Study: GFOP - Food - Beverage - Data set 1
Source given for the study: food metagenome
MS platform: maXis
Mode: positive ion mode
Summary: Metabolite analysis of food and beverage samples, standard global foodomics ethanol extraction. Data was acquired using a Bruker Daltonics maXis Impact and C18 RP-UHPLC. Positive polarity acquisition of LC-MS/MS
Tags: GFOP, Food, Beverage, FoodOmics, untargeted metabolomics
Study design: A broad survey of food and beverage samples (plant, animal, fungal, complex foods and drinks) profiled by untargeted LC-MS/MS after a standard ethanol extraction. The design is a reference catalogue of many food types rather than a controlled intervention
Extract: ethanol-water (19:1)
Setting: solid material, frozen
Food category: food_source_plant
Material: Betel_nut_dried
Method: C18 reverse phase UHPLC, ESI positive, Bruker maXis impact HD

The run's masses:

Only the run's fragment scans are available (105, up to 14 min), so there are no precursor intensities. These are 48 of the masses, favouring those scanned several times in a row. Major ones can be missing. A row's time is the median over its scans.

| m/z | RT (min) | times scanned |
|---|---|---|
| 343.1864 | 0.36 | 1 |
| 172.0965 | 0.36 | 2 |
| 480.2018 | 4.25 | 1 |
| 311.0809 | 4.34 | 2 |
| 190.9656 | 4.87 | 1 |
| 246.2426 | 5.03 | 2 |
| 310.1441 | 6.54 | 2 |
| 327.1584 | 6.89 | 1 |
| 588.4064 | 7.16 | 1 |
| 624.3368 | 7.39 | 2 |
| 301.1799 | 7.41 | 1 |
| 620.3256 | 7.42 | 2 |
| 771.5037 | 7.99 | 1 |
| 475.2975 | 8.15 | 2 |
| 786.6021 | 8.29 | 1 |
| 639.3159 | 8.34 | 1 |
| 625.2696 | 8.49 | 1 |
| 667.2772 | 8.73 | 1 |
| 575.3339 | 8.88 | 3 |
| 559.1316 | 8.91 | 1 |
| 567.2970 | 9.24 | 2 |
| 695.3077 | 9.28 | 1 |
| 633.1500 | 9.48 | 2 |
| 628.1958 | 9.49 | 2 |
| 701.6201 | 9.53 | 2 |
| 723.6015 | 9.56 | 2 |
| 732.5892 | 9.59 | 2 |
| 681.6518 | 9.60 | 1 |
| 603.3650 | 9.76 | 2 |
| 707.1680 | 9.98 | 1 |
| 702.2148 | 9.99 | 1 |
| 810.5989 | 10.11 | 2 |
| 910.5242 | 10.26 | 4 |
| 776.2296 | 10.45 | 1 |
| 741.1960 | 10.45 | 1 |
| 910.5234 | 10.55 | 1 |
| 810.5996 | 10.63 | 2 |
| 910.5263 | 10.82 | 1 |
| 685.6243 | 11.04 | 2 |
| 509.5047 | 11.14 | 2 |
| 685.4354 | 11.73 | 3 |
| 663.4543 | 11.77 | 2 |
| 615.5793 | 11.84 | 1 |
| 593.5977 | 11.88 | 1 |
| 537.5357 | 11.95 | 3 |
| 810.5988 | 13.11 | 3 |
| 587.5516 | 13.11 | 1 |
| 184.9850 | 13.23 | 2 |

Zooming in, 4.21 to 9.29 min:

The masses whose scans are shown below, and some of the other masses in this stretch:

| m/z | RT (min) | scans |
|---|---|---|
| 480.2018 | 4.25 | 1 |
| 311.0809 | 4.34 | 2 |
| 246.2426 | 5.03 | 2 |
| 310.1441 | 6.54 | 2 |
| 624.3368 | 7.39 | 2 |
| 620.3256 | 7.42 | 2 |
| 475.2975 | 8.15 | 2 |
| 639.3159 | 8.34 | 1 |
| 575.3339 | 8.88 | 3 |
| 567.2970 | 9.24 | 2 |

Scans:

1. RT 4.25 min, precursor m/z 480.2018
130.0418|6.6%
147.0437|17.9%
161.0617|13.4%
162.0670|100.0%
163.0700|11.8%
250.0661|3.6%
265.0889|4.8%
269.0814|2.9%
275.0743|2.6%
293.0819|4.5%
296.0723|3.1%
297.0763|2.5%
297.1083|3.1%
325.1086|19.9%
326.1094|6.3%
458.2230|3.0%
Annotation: Tentative composition C27H30NO7+.

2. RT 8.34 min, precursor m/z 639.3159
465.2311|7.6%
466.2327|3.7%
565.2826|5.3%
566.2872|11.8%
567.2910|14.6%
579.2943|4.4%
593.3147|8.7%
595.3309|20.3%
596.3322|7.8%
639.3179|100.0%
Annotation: Precursor loses C2H4O2 to 579.2943. Peaks explained: 595.3309 C36H43N4O4+, 593.3147 C36H41N4O4+, 566.2872 C36H40NO5+. Tentative composition C37H43N4O6+.

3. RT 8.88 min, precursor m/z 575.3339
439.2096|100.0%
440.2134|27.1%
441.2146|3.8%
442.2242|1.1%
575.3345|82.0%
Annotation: Tentative composition C34H48NaO6+.

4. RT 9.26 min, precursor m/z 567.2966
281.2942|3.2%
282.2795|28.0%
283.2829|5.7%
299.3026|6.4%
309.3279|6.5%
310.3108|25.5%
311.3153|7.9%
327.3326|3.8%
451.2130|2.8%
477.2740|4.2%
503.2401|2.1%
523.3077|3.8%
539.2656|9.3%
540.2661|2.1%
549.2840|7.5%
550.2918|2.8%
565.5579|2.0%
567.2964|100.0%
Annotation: Precursor loses H2O to 549.2840, C2H4 to 539.2656, CO2 to 523.3077. No formula scored well. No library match.

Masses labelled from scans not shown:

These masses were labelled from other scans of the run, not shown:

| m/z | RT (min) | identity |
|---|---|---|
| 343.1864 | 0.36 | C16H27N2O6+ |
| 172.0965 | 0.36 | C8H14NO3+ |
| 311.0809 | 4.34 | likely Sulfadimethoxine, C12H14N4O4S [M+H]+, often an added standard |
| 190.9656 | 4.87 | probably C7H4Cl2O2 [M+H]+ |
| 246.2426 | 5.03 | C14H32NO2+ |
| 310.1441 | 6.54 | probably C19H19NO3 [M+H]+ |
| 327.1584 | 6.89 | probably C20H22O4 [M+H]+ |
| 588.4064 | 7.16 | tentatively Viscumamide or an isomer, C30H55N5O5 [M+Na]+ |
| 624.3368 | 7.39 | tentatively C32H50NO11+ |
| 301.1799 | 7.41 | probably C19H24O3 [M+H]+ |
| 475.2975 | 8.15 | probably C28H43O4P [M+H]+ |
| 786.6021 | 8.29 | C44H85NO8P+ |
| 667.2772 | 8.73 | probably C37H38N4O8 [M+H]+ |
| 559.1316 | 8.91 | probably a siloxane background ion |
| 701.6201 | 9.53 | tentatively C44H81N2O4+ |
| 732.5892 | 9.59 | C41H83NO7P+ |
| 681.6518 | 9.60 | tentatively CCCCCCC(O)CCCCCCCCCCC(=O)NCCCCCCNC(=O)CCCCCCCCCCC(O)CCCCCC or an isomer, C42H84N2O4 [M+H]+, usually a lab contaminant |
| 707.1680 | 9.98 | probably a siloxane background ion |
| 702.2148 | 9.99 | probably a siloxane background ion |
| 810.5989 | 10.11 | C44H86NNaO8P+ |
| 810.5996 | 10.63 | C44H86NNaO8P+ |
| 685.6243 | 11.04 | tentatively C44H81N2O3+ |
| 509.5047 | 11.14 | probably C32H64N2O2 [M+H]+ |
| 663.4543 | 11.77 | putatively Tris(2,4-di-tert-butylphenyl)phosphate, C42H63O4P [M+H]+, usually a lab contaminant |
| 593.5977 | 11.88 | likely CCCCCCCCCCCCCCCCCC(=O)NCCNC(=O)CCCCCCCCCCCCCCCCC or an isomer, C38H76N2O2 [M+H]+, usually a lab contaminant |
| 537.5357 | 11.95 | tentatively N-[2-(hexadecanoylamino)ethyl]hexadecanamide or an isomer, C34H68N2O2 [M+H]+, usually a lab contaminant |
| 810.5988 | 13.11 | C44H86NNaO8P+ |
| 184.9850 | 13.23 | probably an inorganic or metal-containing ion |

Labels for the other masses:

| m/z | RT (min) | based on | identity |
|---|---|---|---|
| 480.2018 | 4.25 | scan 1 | tentatively C27H30NO7+ |
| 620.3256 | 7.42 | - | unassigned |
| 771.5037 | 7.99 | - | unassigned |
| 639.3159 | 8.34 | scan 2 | tentatively C37H43N4O6+ |
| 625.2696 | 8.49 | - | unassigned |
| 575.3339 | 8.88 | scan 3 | tentatively C34H48NaO6+ |
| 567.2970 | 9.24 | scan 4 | unassigned |
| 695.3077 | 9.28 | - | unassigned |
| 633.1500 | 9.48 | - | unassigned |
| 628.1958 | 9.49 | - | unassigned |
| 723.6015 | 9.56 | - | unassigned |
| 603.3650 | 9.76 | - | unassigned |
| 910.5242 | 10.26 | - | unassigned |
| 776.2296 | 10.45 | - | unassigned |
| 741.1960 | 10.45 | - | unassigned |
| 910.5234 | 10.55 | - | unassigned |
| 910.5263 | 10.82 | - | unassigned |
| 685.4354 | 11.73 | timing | probably [M+Na]+ of the molecule that gives 663.4543 (putatively Tris(2,4-di-tert-butylphenyl)phosphate), usually a lab contaminant |
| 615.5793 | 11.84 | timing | probably [M+Na]+ of the molecule that gives 593.5977 (C38H76N2O2), usually a lab contaminant |
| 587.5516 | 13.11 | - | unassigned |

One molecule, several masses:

- At 11.77 min, 2 masses probably come from one molecule, putatively Tris(2,4-di-tert-butylphenyl)phosphate (C42H63O4P), usually a lab contaminant: 663.4543 [M+H]+ and 685.4354 [M+Na]+.
- At 11.88 min, 2 masses probably come from one molecule, likely CCCCCCCCCCCCCCCCCC(=O)NCCNC(=O)CCCCCCCCCCCCCCCCC or an isomer (C38H76N2O2), usually a lab contaminant: 593.5977 [M+H]+ and 615.5793 [M+Na]+.